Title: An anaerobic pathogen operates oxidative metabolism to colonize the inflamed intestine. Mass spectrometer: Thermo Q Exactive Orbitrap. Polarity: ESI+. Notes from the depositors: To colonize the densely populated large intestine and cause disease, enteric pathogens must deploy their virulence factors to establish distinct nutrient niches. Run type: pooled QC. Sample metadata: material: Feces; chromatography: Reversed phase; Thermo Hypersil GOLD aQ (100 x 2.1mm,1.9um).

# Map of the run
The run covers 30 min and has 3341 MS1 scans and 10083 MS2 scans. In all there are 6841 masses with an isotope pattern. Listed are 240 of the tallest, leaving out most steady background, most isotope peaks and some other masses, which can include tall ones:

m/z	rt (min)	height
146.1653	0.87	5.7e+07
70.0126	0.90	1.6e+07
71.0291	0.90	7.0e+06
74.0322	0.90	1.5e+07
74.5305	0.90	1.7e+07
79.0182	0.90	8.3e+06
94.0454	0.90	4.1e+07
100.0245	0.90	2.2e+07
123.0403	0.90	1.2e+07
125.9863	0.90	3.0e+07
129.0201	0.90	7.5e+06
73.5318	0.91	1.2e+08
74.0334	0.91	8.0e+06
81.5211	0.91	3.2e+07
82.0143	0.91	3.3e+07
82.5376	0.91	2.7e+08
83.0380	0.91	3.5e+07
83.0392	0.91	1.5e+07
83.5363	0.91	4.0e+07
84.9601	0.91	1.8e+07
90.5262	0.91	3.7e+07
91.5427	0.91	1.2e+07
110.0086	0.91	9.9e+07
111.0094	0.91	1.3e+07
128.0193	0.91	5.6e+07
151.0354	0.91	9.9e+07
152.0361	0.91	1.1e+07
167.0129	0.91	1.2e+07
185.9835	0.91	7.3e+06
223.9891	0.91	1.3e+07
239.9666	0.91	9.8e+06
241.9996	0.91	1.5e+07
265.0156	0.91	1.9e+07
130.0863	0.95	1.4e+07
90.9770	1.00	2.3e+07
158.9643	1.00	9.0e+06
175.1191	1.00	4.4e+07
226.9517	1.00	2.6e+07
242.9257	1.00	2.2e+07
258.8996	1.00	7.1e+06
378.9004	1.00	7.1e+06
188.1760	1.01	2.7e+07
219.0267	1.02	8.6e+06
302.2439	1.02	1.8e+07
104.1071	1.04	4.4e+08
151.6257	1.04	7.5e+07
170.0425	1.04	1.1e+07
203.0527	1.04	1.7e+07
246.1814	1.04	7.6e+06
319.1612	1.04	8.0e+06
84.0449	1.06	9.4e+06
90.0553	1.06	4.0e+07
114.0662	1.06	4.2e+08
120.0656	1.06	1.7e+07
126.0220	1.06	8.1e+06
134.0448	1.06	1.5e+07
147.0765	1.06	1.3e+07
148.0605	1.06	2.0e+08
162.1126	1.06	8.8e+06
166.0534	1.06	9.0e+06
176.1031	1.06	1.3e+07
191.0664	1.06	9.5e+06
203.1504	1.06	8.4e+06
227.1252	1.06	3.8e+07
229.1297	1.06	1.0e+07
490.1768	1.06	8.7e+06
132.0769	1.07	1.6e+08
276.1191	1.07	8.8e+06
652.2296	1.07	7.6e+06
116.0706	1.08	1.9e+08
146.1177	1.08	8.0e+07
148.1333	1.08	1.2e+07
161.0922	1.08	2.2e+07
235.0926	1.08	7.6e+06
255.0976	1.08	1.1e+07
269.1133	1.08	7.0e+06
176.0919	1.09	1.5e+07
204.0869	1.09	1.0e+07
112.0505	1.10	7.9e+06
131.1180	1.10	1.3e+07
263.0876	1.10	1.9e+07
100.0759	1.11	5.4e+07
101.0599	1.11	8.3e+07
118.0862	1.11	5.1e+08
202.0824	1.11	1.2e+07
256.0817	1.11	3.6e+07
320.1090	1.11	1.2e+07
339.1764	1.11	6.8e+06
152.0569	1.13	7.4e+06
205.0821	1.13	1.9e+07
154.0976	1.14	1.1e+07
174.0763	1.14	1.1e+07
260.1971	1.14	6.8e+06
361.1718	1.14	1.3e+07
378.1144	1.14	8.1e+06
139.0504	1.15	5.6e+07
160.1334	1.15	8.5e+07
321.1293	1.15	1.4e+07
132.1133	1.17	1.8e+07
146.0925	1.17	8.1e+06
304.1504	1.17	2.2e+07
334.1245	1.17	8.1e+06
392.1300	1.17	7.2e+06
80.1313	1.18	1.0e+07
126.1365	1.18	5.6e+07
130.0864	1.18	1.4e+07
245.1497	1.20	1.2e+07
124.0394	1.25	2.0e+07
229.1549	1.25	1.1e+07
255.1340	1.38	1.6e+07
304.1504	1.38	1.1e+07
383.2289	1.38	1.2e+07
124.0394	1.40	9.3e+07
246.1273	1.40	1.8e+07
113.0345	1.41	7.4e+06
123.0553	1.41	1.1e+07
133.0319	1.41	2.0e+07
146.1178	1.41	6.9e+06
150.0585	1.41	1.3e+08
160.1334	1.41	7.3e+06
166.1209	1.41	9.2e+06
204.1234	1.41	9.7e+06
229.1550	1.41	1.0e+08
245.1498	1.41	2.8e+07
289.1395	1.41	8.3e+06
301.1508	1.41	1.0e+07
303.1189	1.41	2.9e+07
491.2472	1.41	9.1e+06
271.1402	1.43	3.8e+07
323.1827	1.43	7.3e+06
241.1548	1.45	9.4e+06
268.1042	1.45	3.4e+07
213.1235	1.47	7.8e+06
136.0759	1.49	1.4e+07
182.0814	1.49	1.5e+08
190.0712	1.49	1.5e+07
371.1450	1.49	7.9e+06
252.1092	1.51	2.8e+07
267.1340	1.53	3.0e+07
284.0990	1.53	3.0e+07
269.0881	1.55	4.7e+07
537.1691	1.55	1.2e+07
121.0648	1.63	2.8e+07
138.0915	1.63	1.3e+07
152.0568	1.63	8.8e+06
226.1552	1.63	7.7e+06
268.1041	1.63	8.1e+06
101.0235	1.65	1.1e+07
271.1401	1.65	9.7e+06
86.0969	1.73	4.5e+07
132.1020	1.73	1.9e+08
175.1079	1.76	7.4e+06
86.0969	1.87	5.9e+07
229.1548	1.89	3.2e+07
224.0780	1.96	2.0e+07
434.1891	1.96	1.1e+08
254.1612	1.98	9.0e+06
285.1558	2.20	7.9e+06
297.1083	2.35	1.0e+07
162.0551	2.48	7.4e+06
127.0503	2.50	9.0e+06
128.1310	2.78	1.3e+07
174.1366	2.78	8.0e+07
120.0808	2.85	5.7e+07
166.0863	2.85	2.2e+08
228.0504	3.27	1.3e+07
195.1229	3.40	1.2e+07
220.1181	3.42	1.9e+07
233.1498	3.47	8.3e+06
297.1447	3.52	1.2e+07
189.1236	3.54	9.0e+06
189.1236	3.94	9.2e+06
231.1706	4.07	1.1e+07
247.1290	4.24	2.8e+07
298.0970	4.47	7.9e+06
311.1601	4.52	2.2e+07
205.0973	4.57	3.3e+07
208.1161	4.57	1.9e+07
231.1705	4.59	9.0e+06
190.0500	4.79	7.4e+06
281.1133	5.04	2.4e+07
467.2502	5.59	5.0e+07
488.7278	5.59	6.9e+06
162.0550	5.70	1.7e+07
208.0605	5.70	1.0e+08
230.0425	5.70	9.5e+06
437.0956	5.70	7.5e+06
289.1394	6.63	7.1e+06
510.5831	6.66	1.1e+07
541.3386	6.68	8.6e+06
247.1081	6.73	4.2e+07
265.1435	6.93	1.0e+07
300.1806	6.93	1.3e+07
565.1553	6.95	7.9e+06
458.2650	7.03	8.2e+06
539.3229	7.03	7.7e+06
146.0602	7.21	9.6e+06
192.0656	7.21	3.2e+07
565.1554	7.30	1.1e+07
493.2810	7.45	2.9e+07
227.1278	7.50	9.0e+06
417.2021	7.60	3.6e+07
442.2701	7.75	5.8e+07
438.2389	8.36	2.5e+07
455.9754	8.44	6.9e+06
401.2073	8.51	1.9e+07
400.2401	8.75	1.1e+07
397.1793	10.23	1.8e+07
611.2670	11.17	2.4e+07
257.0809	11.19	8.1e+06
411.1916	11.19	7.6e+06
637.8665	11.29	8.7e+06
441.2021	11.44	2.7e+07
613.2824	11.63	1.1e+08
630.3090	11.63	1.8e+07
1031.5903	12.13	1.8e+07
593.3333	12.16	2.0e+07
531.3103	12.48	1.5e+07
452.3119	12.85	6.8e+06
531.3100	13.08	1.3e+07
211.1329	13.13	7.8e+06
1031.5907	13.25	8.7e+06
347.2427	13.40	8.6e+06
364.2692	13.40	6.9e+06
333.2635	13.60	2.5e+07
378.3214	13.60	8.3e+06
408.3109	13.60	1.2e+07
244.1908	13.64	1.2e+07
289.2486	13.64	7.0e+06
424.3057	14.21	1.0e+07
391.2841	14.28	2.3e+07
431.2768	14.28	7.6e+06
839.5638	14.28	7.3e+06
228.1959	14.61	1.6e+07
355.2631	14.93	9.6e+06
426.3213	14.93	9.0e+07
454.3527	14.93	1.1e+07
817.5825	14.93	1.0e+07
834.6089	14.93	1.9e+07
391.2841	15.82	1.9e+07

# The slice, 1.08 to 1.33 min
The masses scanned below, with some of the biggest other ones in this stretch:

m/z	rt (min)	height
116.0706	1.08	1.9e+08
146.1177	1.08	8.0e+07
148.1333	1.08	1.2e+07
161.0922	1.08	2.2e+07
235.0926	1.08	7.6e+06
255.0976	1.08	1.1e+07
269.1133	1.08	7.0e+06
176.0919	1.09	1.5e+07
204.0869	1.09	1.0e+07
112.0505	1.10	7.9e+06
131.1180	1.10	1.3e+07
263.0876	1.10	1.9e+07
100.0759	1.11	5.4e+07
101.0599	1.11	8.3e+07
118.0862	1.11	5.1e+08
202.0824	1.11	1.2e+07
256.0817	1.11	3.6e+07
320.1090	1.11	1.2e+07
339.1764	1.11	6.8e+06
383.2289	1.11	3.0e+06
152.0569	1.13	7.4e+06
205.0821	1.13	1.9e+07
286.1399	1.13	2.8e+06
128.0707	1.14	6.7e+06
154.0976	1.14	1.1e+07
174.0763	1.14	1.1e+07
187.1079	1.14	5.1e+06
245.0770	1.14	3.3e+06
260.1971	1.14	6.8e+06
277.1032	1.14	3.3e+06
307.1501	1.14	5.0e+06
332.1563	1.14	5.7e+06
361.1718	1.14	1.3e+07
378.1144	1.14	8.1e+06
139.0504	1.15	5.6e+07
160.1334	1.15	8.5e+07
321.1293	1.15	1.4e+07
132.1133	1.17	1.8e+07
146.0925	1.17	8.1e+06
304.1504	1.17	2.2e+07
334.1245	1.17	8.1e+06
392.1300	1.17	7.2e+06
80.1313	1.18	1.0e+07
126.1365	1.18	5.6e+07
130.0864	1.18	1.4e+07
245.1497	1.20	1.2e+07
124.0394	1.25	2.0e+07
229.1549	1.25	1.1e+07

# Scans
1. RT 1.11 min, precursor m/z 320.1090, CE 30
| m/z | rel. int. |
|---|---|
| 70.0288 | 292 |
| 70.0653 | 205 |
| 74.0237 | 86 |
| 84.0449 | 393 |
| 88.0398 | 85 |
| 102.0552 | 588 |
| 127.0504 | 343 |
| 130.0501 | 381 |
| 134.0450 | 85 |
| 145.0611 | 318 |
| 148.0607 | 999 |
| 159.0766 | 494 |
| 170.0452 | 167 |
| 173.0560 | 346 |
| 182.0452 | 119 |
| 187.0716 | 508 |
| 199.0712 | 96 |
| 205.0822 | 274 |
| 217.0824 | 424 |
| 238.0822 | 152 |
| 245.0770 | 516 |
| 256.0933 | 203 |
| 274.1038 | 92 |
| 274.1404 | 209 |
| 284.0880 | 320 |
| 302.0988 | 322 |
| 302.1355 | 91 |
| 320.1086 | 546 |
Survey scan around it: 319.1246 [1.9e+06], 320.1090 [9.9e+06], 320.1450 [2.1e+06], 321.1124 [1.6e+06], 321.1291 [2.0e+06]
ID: C11H18N3O8+; most likely C11H17N3O8 as [M+H]+. No structure assigned.
Possible structures for C11H17N3O8 [M+H]+ (probability):
  Asp-Gly-Glu, NC(CC(=O)O)C(=O)NCC(=O)NC(CCC(=O)O)C(=O)O, p=26%
  NC(CC(=O)NCC(=O)NC(CCC(=O)O)C(=O)O)C(=O)O (in silico), p=4%
  none of these, p=70%
Peak assignments:
  m/z 320.1086 precursor
  m/z 302.0988 C11H16N3O7+ (loss of H2O)
  m/z 284.0880 C11H14N3O6+ (loss of 2 H2O)
  m/z 274.1038 C10H16N3O6+ (loss of CH2O2)
  m/z 256.0933 C10H14N3O5+ (loss of CH2O2 + H2O)
  m/z 245.0770 C9H13N2O6+ (loss of C2H5NO2)
  m/z 238.0822 C10H12N3O4+
  m/z 217.0824 C8H13N2O5+
  m/z 205.0822 C7H13N2O5+
  m/z 199.0712 C8H11N2O4+
  m/z 187.0716 C7H11N2O4+
  m/z 182.0452 C8H8NO4+
  m/z 173.0560 C6H9N2O4+
  m/z 170.0452 C7H8NO4+
  m/z 159.0766 C6H11N2O3+
  m/z 148.0607 C5H10NO4+
  m/z 145.0611 C5H9N2O3+
  m/z 134.0450 C4H8NO4+
  m/z 130.0501 C5H8NO3+
  m/z 127.0504 C5H7N2O2+
  m/z 102.0552 C4H8NO2+
  m/z 88.0398 C3H6NO2+
  m/z 84.0449 C4H6NO+
  m/z 74.0237 C2H4NO2+
  m/z 70.0653 C4H8N+
  m/z 70.0288 C3H4NO+

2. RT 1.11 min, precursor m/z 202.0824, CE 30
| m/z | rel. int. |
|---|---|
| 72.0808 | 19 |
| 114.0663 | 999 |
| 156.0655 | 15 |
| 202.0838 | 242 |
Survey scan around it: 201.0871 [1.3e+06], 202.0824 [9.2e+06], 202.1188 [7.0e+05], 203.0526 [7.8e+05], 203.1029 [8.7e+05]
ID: Ion formula C7H12N3O4+; adduct and structure open. May be an in-source fragment.
Peak assignments:
  m/z 202.0838 precursor
  m/z 114.0663 C4H8N3O+ (loss of C3H4O3)

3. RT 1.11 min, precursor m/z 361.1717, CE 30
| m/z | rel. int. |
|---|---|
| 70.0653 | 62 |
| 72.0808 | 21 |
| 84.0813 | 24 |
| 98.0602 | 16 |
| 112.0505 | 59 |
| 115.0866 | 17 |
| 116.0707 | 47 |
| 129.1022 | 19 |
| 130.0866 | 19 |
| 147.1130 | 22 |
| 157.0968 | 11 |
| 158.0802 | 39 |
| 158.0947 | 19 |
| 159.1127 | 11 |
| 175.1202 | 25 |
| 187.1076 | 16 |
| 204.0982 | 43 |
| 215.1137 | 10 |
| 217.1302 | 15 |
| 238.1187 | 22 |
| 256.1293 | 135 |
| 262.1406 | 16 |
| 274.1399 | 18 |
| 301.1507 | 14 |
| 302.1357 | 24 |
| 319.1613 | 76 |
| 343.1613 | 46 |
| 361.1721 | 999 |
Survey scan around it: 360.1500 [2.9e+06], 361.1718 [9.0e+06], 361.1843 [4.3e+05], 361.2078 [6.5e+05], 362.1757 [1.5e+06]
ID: C14H25N4O7+; most likely C14H24N4O7 as [M+H]+. No structure assigned. Class: Carboxylic acids and derivatives.
Possible structures for C14H24N4O7 [M+H]+ (probability):
  CC(=O)NC(CCCN=C1NC(=O)C(CC(O)C(O)CO)N1)C(=O)O (in silico), p=15%
  CC(=O)NC(CCCN=C1NC(C)(O)C(O)C(C)(C(=O)O)N1)C(=O)O, p=6%
  none of these, p=79%
Peak assignments:
  m/z 361.1721 precursor
  m/z 343.1613 C14H23N4O6+ (loss of H2O)
  m/z 319.1613 C12H23N4O6+ (loss of C2H2O)
  m/z 302.1357 C12H20N3O6+ (loss of C2H5NO)
  m/z 301.1507 C12H21N4O5+ (loss of C2H4O2)
  m/z 274.1399 C11H20N3O5+ (loss of C3H5NO2)
  m/z 262.1406 C10H20N3O5+ (loss of C4H5NO2)
  m/z 256.1293 C11H18N3O4+
  m/z 238.1187 C11H16N3O3+
  m/z 217.1302 C8H17N4O3+
  m/z 215.1137 C8H15N4O3+
  m/z 204.0982 C7H14N3O4+
  m/z 187.1076 C8H15N2O3+
  m/z 159.1127 C7H15N2O2+
  m/z 157.0968 C7H13N2O2+
  m/z 147.1130 C6H15N2O2+
  m/z 130.0866 C6H12NO2+
  m/z 129.1022 C6H13N2O+
  m/z 116.0707 C5H10NO2+
  m/z 115.0866 C5H11N2O+
  m/z 112.0505 C4H6N3O+
  m/z 98.0602 C5H8NO+
  m/z 84.0813 C5H10N+
  m/z 72.0808 C4H10N+
  m/z 70.0653 C4H8N+

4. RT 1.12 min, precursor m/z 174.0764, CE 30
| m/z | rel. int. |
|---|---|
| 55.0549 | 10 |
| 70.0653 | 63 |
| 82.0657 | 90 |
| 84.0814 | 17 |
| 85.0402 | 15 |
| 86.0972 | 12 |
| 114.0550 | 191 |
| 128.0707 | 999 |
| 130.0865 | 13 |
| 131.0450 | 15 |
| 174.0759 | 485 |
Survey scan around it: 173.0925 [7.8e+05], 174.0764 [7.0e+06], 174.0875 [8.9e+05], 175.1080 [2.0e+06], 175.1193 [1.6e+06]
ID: C7H12NO4+; most likely C7H11NO4 as [M+H]+. No structure assigned. Class: Carboxylic acids and derivatives.
Peak assignments:
  m/z 174.0759 precursor
  m/z 128.0707 C6H10NO2+ (loss of CH2O2)
  m/z 114.0550 C5H8NO2+ (loss of C2H4O2)
  m/z 82.0657 C5H8N+ (loss of C2H4O4)
  m/z 70.0653 C4H8N+

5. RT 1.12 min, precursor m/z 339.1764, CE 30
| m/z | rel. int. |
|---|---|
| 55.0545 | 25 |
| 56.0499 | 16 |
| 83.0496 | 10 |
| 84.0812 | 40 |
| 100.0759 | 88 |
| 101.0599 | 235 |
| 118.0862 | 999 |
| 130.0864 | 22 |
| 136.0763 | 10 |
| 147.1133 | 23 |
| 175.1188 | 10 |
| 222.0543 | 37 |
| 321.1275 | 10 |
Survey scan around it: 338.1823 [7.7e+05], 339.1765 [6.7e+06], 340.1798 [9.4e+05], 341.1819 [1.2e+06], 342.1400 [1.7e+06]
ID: Formula only (level 4): ion C13H27N2O8+; adduct uncertain.
Peak assignments:
  m/z 118.0862 C5H12NO2+
  m/z 101.0599 C5H9O2+
  m/z 100.0759 C5H10NO+
  m/z 84.0812 C5H10N+

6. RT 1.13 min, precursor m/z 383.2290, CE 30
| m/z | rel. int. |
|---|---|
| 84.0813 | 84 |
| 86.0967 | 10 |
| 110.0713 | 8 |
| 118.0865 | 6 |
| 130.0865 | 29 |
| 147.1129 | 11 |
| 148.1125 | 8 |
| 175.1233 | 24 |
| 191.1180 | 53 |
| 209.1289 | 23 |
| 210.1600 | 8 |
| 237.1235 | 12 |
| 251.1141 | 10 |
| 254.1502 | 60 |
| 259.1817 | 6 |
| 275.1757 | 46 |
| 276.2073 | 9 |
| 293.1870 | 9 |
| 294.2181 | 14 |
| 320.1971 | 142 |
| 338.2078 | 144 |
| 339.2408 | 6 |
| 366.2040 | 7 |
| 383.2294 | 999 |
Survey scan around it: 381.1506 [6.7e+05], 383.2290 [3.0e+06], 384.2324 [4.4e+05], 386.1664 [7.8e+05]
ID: C18H31N4O5+; most likely C18H30N4O5 as [M+H]+. No structure assigned. Class: Carboxylic acids and derivatives.
Peak assignments:
  m/z 383.2294 precursor
  m/z 338.2078 C17H28N3O4+ (loss of CH3NO)
  m/z 320.1971 C17H26N3O3+ (loss of CH5NO2)
  m/z 294.2181 C16H28N3O2+ (loss of C2H3NO3)
  m/z 293.1870 C16H25N2O3+ (loss of C2H6N2O2)
  m/z 276.2073 C16H26N3O+
  m/z 275.1757 C16H23N2O2+
  m/z 259.1817 C16H23N2O+
  m/z 254.1502 C12H20N3O3+
  m/z 251.1141 C11H15N4O3+
  m/z 237.1235 C12H17N2O3+
  m/z 210.1600 C11H20N3O+
  m/z 209.1289 C11H17N2O2+
  m/z 191.1180 C11H15N2O+
  m/z 175.1233 C11H15N2+
  m/z 148.1125 C10H14N+
  m/z 147.1129 C6H15N2O2+
  m/z 130.0865 C6H12NO2+
  m/z 110.0713 C5H8N3+
  m/z 86.0967 C5H12N+
  m/z 84.0813 C5H10N+

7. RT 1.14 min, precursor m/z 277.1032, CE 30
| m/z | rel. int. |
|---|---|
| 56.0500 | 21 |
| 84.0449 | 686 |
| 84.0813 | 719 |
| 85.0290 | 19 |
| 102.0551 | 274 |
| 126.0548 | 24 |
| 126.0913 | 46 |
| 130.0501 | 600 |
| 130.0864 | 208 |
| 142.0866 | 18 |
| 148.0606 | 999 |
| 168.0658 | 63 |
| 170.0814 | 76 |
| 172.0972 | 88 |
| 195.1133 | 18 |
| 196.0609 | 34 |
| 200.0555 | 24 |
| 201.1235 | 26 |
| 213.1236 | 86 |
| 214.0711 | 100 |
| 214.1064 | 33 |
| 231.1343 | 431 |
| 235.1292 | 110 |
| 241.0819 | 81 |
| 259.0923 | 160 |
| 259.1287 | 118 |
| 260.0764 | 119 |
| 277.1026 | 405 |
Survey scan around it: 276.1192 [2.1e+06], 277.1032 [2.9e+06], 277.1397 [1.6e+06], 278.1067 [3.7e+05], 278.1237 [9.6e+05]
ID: C10H16N2O7, [M+H]+: .gamma.-Glutamyl-L-glutamic Acid or an isomer (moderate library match). NC(CCC(=O)NC(CCC(=O)O)C(=O)O)C(=O)O.
Peak assignments:
  m/z 277.1026 precursor
  m/z 260.0764 C10H14NO7+ (loss of NH3)
  m/z 259.0923 C10H15N2O6+ (loss of H2O)
  m/z 241.0819 C10H13N2O5+ (loss of 2 H2O)
  m/z 214.0711 C9H12NO5+ (loss of CH5NO2)
  m/z 196.0609 C9H10NO4+
  m/z 168.0658 C8H10NO3+
  m/z 148.0606 C5H10NO4+
  m/z 130.0864 C6H12NO2+
  m/z 130.0501 C5H8NO3+
  m/z 102.0551 C4H8NO2+
  m/z 85.0290 C4H5O2+
  m/z 84.0813 C5H10N+
  m/z 84.0449 C4H6NO+
  m/z 56.0500 C3H6N+

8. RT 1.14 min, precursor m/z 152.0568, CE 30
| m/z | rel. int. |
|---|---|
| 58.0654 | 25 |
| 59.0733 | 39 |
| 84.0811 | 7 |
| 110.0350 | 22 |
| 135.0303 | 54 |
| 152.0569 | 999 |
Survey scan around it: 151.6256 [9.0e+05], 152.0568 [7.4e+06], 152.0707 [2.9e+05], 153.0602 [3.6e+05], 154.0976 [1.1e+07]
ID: Ion formula C5H6N5O+; adduct and structure open.
Peak assignments:
  m/z 152.0569 precursor
  m/z 135.0303 C5H3N4O+ (loss of NH3)
  m/z 110.0350 C4H4N3O+ (loss of CH2N2)

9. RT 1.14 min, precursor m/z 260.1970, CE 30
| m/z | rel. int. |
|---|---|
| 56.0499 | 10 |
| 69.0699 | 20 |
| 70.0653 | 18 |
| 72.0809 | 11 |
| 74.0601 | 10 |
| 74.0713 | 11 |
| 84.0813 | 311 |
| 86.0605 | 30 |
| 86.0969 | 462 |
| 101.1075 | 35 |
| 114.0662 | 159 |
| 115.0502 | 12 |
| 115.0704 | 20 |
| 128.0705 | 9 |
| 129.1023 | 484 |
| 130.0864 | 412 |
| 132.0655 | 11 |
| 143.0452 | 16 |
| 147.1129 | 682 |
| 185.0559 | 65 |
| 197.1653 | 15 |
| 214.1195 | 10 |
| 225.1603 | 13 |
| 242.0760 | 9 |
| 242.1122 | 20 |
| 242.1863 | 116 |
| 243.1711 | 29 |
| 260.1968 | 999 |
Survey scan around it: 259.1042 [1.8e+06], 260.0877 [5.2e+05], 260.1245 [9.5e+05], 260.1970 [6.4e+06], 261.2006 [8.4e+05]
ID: C12H26N3O3+; most likely C12H25N3O3 as [M+H]+. No structure assigned. Class: Carboxylic acids and derivatives.
Possible structures for C12H25N3O3 [M+H]+ (probability):
  leucyllysine, CC(C)CC(N)C(=O)NC(CCCCN)C(=O)O, p=13%
  isoleucyl-lysine, CCC(C)C(N)C(=O)NC(CCCCN)C(=O)O, p=4%
  none of these, p=83%
Peak assignments:
  m/z 260.1968 precursor
  m/z 243.1711 C12H23N2O3+ (loss of NH3)
  m/z 242.1863 C12H24N3O2+ (loss of H2O)
  m/z 147.1129 C6H15N2O2+
  m/z 130.0864 C6H12NO2+
  m/z 129.1023 C6H13N2O+
  m/z 114.0662 C4H8N3O+
  m/z 101.1075 C5H13N2+
  m/z 86.0969 C5H12N+
  m/z 86.0605 C4H8NO+
  m/z 84.0813 C5H10N+

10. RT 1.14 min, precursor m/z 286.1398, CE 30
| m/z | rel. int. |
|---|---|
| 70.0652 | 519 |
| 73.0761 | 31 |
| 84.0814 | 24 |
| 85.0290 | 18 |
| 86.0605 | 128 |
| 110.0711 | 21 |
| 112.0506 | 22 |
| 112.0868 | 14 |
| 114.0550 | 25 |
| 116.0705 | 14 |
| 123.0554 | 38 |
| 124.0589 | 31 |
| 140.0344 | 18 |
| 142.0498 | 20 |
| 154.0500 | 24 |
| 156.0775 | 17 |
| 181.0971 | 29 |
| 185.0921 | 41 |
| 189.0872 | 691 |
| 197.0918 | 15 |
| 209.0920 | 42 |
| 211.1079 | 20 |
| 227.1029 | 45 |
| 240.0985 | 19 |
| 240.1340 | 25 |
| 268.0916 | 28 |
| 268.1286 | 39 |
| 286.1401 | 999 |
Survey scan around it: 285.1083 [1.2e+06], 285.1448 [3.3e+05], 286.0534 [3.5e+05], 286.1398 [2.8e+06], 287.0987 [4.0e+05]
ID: Ion formula C12H20N3O5+; adduct and structure open. Class: Carboxylic acids and derivatives.
Peak assignments:
  m/z 286.1401 precursor
  m/z 268.1286 C12H18N3O4+ (loss of H2O)
  m/z 227.1029 C10H15N2O4+ (loss of C2H5NO)
  m/z 209.0920 C10H13N2O3+ (loss of C2H7NO2)
  m/z 189.0872 C7H13N2O4+ (loss of C5H7NO)
  m/z 185.0921 C8H13N2O3+
  m/z 181.0971 C9H13N2O2+
  m/z 123.0554 C6H7N2O+
  m/z 86.0605 C4H8NO+
  m/z 73.0761 C3H9N2+
  m/z 70.0652 C4H8N+

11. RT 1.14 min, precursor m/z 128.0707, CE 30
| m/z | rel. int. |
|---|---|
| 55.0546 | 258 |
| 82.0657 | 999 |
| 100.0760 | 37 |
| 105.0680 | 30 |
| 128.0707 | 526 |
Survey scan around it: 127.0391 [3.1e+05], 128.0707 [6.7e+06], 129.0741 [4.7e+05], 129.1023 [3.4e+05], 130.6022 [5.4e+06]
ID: Appears at about the same time as scan 4, whose fragments include this mass, so it may be a piece formed before the scan. Without that clue: Ion formula C6H10NO2+; adduct and structure open.
Possible structures (probability):
  O=C(O)C1=NCCCC1 as [M+H]+, p=16%
  Isoguvacine, O=C(O)C1=CCNCC1 as [M+H]+, p=7%
  O=C(O)C1CCC(O)CN1 as [M+H-H2O]+, p=4%
  4-Methylene-proline, C=C1CNC(C(=O)O)C1 as [M+H]+, p=4%
  none of these, p=69%
Peak assignments:
  m/z 128.0707 precursor
  m/z 82.0657 C5H8N+ (loss of CH2O2)
  m/z 55.0546 C4H7+ (loss of C2H3NO2)

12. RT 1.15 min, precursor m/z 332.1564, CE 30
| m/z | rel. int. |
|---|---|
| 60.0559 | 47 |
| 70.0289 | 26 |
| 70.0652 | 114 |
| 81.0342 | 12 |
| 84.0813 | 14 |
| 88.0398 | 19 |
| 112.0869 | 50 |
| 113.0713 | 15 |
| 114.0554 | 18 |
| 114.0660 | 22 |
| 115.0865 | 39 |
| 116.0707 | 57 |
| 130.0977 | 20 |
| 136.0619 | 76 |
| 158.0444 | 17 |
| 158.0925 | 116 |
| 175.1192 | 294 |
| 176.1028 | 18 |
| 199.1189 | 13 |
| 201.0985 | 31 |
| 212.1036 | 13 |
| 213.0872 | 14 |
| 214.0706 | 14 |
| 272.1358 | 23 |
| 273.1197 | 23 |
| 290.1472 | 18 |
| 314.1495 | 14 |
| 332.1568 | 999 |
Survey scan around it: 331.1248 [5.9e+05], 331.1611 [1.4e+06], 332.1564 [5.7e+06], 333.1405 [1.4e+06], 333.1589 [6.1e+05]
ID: C12H22N5O6+; most likely C12H21N5O6 as [M+H]+. No structure assigned.
Peak assignments:
  m/z 332.1568 precursor
  m/z 273.1197 C10H17N4O5+ (loss of C2H5NO)
  m/z 272.1358 C10H18N5O4+ (loss of C2H4O2)
  m/z 214.0706 C9H12NO5+
  m/z 213.0872 C9H13N2O4+
  m/z 212.1036 C9H14N3O3+
  m/z 201.0985 C7H13N4O3+
  m/z 199.1189 C8H15N4O2+
  m/z 176.1028 C6H14N3O3+
  m/z 175.1192 C6H15N4O2+
  m/z 158.0925 C6H12N3O2+
  m/z 158.0444 C6H8NO4+
  m/z 136.0619 C5H6N5+
  m/z 130.0977 C5H12N3O+
  m/z 116.0707 C5H10NO2+
  m/z 115.0865 C5H11N2O+
  m/z 114.0660 C4H8N3O+
  m/z 114.0554 C5H8NO2+
  m/z 113.0713 C5H9N2O+
  m/z 112.0869 C5H10N3+
  m/z 88.0398 C3H6NO2+
  m/z 84.0813 C5H10N+
  m/z 81.0342 C5H5O+
  m/z 70.0652 C4H8N+
  m/z 70.0289 C3H4NO+

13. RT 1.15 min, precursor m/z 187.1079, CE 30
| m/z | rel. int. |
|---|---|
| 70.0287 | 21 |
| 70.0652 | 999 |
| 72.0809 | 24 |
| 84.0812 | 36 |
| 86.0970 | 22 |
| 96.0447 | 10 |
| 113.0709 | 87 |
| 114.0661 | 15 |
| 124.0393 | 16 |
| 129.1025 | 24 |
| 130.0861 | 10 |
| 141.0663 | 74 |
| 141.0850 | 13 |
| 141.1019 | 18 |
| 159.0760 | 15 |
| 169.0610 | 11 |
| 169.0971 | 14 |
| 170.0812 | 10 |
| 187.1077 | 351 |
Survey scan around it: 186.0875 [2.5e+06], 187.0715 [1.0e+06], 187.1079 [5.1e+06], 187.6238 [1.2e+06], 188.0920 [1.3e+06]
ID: Elutes with scan 3, whose fragments include this mass, so it may be a piece formed before the scan. From this scan alone: C8H15N2O3+; most likely C8H14N2O3 as [M+H]+. No structure assigned. Class: Carboxylic acids and derivatives.
Possible structures for C8H14N2O3 [M+H]+ (probability):
  H-pro-ala-oh, CC(NC(=O)C1CCCN1)C(=O)O, p=38%
  none of these, p=62%
Peak assignments:
  m/z 187.1077 precursor
  m/z 141.0663 C6H9N2O2+ (loss of C2H6O)
  m/z 113.0709 C5H9N2O+ (loss of C3H6O2)
  m/z 70.0652 C4H8N+

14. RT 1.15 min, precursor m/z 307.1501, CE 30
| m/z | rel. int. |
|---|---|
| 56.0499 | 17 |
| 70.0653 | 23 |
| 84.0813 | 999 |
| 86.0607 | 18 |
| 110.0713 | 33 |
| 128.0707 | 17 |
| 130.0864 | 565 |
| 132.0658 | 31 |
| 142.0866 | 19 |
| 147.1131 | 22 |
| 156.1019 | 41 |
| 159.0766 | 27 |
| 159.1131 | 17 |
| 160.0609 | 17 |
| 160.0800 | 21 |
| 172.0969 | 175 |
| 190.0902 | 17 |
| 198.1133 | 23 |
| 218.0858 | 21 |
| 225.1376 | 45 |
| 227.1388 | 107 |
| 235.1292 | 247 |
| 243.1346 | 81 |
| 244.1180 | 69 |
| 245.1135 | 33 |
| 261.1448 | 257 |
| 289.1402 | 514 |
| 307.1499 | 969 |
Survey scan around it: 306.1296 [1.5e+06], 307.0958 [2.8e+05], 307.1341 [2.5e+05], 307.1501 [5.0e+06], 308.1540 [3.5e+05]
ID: C12H23N2O7+; most likely C12H22N2O7 as [M+H]+. No structure assigned. Class: Carboxylic acids and derivatives.
Peak assignments:
  m/z 307.1499 precursor
  m/z 289.1402 C12H21N2O6+ (loss of H2O)
  m/z 261.1448 C11H21N2O5+ (loss of CH2O2)
  m/z 244.1180 C11H18NO5+ (loss of CH5NO2)
  m/z 243.1346 C11H19N2O4+ (loss of CH2O2 + H2O)
  m/z 235.1292 C9H19N2O5+ (loss of C3H4O2)
  m/z 227.1388 C11H19N2O3+ (loss of CH4O4)
  m/z 172.0969 C8H14NO3+
  m/z 156.1019 C8H14NO2+
  m/z 130.0864 C6H12NO2+
  m/z 84.0813 C5H10N+

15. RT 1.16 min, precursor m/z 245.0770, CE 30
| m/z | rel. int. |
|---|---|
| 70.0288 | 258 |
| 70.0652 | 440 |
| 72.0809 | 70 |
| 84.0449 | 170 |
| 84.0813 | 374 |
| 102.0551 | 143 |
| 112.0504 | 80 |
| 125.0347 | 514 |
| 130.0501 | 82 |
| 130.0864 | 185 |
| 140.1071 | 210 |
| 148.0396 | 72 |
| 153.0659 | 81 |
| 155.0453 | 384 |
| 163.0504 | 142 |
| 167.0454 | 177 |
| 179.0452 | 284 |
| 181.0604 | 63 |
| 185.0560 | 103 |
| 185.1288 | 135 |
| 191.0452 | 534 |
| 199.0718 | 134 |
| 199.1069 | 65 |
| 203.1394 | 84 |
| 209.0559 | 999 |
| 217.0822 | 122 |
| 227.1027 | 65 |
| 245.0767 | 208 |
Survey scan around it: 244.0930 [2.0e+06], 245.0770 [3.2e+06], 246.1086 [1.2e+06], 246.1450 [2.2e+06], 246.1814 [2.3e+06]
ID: Ion formula C9H13N2O6+; adduct and structure open. May be an in-source fragment.
Peak assignments:
  m/z 245.0767 precursor
  m/z 217.0822 C8H13N2O5+ (loss of CO)
  m/z 209.0559 C9H9N2O4+ (loss of 2 H2O)
  m/z 199.0718 C8H11N2O4+ (loss of CH2O2)
  m/z 191.0452 C9H7N2O3+ (loss of 3 H2O)
  m/z 185.0560 C7H9N2O4+ (loss of C2H4O2)
  m/z 181.0604 C8H9N2O3+ (loss of CH2O2 + H2O)
  m/z 179.0452 C8H7N2O3+
  m/z 167.0454 C7H7N2O3+ (loss of C2H6O3)
  m/z 163.0504 C8H7N2O2+
  m/z 155.0453 C6H7N2O3+ (loss of C3H6O3)
  m/z 153.0659 C7H9N2O2+ (loss of C2H4O4)
  m/z 148.0396 C8H6NO2+
  m/z 130.0864 C6H12NO2+
  m/z 130.0501 C5H8NO3+
  m/z 125.0347 C5H5N2O2+
  m/z 102.0551 C4H8NO2+
  m/z 84.0813 C5H10N+
  m/z 84.0449 C4H6NO+
  m/z 72.0809 C4H10N+
  m/z 70.0652 C4H8N+
  m/z 70.0288 C3H4NO+

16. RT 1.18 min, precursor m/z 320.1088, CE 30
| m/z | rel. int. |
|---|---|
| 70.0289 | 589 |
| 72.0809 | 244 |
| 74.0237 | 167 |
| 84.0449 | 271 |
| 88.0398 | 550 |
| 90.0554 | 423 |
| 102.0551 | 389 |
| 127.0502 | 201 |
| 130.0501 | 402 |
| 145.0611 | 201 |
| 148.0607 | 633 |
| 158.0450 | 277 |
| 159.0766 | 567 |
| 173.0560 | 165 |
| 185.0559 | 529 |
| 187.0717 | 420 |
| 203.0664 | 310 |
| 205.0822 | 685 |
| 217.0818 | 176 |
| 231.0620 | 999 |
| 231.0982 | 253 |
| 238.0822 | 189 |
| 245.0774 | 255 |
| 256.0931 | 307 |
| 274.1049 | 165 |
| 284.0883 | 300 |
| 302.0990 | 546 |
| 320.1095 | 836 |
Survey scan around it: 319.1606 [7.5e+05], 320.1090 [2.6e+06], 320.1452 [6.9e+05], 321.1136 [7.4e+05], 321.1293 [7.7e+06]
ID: C11H18N3O8+; most likely C11H17N3O8 as [M+H]+. No structure assigned.
Peak assignments:
  m/z 320.1095 precursor
  m/z 302.0990 C11H16N3O7+ (loss of H2O)
  m/z 284.0883 C11H14N3O6+ (loss of 2 H2O)
  m/z 256.0931 C10H14N3O5+ (loss of CH2O2 + H2O)
  m/z 245.0774 C9H13N2O6+ (loss of C2H5NO2)
  m/z 238.0822 C10H12N3O4+
  m/z 231.0982 C9H15N2O5+ (loss of C2H3NO3)
  m/z 231.0620 C8H11N2O6+ (loss of C3H7NO2)
  m/z 217.0818 C8H13N2O5+
  m/z 205.0822 C7H13N2O5+
  m/z 203.0664 C7H11N2O5+
  m/z 187.0717 C7H11N2O4+
  m/z 185.0559 C7H9N2O4+
  m/z 173.0560 C6H9N2O4+
  m/z 159.0766 C6H11N2O3+
  m/z 158.0450 C6H8NO4+
  m/z 148.0607 C5H10NO4+
  m/z 145.0611 C5H9N2O3+
  m/z 130.0501 C5H8NO3+
  m/z 127.0502 C5H7N2O2+
  m/z 102.0551 C4H8NO2+
  m/z 90.0554 C3H8NO2+
  m/z 88.0398 C3H6NO2+
  m/z 84.0449 C4H6NO+
  m/z 74.0237 C2H4NO2+
  m/z 72.0809 C4H10N+
  m/z 70.0289 C3H4NO+

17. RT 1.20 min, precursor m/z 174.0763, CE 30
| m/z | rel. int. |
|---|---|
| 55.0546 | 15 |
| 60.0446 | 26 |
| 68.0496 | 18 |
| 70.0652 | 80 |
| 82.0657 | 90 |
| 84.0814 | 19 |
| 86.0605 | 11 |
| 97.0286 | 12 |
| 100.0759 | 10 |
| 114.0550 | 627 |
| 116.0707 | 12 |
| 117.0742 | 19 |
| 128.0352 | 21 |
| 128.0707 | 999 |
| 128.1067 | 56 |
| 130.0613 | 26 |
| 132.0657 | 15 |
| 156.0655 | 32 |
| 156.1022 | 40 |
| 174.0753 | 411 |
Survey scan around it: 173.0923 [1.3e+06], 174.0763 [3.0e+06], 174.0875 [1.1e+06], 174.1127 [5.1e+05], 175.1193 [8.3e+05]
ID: C7H12NO4+; most likely C7H11NO4 as [M+H]+. No structure assigned.
Peak assignments:
  m/z 174.0753 precursor
  m/z 128.0707 C6H10NO2+ (loss of CH2O2)
  m/z 114.0550 C5H8NO2+ (loss of C2H4O2)
  m/z 82.0657 C5H8N+ (loss of C2H4O4)
  m/z 70.0652 C4H8N+

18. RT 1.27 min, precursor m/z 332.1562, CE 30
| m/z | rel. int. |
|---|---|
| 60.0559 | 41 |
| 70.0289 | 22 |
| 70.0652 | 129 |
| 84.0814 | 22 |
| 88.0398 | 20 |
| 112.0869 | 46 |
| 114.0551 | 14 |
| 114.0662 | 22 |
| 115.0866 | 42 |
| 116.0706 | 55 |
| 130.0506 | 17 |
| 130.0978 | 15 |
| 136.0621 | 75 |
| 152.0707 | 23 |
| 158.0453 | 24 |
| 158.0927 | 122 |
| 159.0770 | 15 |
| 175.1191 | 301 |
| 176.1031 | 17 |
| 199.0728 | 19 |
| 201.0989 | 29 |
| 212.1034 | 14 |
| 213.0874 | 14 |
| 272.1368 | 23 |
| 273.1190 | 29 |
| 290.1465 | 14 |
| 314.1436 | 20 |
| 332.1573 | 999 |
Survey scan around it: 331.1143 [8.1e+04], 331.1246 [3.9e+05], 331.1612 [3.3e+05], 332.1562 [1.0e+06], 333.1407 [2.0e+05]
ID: C12H22N5O6+; most likely C12H21N5O6 as [M+H]+. No structure assigned.
Peak assignments:
  m/z 332.1573 precursor
  m/z 290.1465 C10H20N5O5+ (loss of C2H2O)
  m/z 273.1190 C10H17N4O5+ (loss of C2H5NO)
  m/z 213.0874 C9H13N2O4+
  m/z 212.1034 C9H14N3O3+
  m/z 201.0989 C7H13N4O3+
  m/z 176.1031 C6H14N3O3+
  m/z 175.1191 C6H15N4O2+
  m/z 159.0770 C6H11N2O3+
  m/z 158.0927 C6H12N3O2+
  m/z 158.0453 C6H8NO4+
  m/z 152.0707 C8H10NO2+
  m/z 136.0621 C5H6N5+
  m/z 130.0978 C5H12N3O+
  m/z 130.0506 C5H8NO3+
  m/z 116.0706 C5H10NO2+
  m/z 115.0866 C5H11N2O+
  m/z 114.0662 C4H8N3O+
  m/z 114.0551 C5H8NO2+
  m/z 112.0869 C5H10N3+
  m/z 88.0398 C3H6NO2+
  m/z 84.0814 C5H10N+
  m/z 70.0652 C4H8N+
  m/z 70.0289 C3H4NO+

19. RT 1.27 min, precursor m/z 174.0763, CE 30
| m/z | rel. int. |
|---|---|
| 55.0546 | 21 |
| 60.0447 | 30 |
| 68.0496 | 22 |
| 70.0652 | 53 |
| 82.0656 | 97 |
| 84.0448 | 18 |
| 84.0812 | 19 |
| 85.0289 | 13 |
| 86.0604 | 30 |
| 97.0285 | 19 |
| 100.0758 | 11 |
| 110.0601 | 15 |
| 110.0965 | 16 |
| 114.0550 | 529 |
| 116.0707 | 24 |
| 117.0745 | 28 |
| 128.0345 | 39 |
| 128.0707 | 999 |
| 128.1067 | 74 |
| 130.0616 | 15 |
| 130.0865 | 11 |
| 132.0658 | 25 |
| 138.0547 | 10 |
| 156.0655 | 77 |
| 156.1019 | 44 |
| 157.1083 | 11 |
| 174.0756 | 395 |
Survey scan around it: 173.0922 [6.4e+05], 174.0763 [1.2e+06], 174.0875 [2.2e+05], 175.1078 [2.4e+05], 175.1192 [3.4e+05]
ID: Ion formula C7H12NO4+; adduct and structure open.
Peak assignments:
  m/z 174.0756 precursor
  m/z 156.0655 C7H10NO3+ (loss of H2O)
  m/z 128.0707 C6H10NO2+ (loss of CH2O2)
  m/z 114.0550 C5H8NO2+ (loss of C2H4O2)
  m/z 82.0656 C5H8N+ (loss of C2H4O4)
  m/z 70.0652 C4H8N+

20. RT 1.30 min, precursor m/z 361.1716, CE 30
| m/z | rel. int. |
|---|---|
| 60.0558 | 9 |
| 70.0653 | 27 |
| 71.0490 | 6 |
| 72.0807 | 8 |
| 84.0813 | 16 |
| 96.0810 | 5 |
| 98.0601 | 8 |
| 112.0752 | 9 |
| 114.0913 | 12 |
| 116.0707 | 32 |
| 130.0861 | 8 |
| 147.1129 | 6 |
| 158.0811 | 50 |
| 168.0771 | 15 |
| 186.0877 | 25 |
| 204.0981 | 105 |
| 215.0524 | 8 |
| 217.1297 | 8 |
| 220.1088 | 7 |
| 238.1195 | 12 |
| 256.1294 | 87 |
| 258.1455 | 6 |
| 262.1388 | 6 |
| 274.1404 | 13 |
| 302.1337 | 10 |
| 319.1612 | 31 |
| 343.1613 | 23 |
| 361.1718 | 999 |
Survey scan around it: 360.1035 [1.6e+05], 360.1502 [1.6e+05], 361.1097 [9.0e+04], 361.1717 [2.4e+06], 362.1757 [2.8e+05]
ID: C14H25N4O7+; most likely C14H24N4O7 as [M+H]+. No structure assigned. Class: Carboxylic acids and derivatives.
Possible structures for C14H24N4O7 [M+H]+ (probability):
  CC(=O)NC(CCCN=C1NC(=O)C(CC(O)C(O)CO)N1)C(=O)O (in silico), p=13%
  CC(=O)NC(CCCN=C1NC(C)(O)C(O)C(C)(C(=O)O)N1)C(=O)O, p=7%
  none of these, p=80%
Peak assignments:
  m/z 361.1718 precursor
  m/z 343.1613 C14H23N4O6+ (loss of H2O)
  m/z 319.1612 C12H23N4O6+ (loss of C2H2O)
  m/z 274.1404 C11H20N3O5+ (loss of C3H5NO2)
  m/z 258.1455 C11H20N3O4+
  m/z 256.1294 C11H18N3O4+
  m/z 238.1195 C11H16N3O3+
  m/z 220.1088 C11H14N3O2+
  m/z 217.1297 C8H17N4O3+
  m/z 204.0981 C7H14N3O4+
  m/z 186.0877 C7H12N3O3+
  m/z 168.0771 C7H10N3O2+
  m/z 158.0811 C7H12NO3+
  m/z 147.1129 C6H15N2O2+
  m/z 130.0861 C6H12NO2+
  m/z 116.0707 C5H10NO2+
  m/z 114.0913 C6H12NO+
  m/z 112.0752 C6H10NO+
  m/z 98.0601 C5H8NO+
  m/z 96.0810 C6H10N+
  m/z 84.0813 C5H10N+
  m/z 72.0807 C4H10N+
  m/z 71.0490 C4H7O+
  m/z 70.0653 C4H8N+

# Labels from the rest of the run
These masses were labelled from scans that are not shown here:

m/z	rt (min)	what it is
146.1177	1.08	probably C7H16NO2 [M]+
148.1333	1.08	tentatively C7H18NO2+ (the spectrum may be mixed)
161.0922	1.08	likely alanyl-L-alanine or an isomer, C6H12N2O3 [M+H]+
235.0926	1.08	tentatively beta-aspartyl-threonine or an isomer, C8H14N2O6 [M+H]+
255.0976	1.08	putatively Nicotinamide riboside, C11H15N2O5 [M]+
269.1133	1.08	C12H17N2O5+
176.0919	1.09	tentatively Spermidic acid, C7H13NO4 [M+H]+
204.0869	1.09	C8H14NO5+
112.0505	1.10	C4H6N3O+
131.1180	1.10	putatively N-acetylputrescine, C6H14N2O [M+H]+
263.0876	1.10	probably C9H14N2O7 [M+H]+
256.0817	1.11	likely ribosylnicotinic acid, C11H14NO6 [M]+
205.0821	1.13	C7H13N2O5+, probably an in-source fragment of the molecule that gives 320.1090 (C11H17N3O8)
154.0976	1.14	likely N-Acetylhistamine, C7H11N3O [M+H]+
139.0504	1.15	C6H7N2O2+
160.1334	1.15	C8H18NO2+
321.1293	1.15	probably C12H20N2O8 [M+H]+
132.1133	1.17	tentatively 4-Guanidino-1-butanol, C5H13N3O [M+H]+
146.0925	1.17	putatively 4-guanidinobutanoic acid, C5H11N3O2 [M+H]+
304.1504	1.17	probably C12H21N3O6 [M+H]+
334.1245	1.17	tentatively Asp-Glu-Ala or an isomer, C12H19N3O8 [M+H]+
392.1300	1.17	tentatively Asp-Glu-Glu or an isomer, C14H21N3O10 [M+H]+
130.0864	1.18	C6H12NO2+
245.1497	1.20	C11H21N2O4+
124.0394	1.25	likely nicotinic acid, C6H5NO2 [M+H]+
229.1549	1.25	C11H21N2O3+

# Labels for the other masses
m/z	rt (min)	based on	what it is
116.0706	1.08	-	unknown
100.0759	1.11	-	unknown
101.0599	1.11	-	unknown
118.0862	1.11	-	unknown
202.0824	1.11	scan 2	C7H12N3O4+
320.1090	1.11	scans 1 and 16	probably C11H17N3O8 [M+H]+
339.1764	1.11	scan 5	C13H27N2O8+
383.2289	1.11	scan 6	probably C18H30N4O5 [M+H]+
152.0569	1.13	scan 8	C5H6N5O+
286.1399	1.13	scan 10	C12H20N3O5+
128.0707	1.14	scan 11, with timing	C6H10NO2+, probably an in-source fragment of the molecule that gives 174.0763 (C7H11NO4)
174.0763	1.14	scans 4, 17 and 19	probably C7H11NO4 [M+H]+
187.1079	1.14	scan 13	probably C8H14N2O3 [M+H]+
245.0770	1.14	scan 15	C9H13N2O6+
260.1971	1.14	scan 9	probably C12H25N3O3 [M+H]+
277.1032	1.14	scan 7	tentatively .gamma.-Glutamyl-L-glutamic Acid or an isomer, C10H16N2O7 [M+H]+
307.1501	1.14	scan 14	probably C12H22N2O7 [M+H]+
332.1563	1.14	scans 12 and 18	probably C12H21N5O6 [M+H]+
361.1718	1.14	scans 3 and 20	probably C14H24N4O7 [M+H]+
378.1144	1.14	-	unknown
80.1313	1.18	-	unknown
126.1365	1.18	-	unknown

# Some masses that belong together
- At 1.11 min, 2 masses probably come from one molecule, C11H17N3O8: 320.1090 [M+H]+ and 205.0821 fragment.
- At 1.14 min, 2 masses probably come from one molecule, C7H11NO4: 174.0763 [M+H]+ and 128.0707 fragment.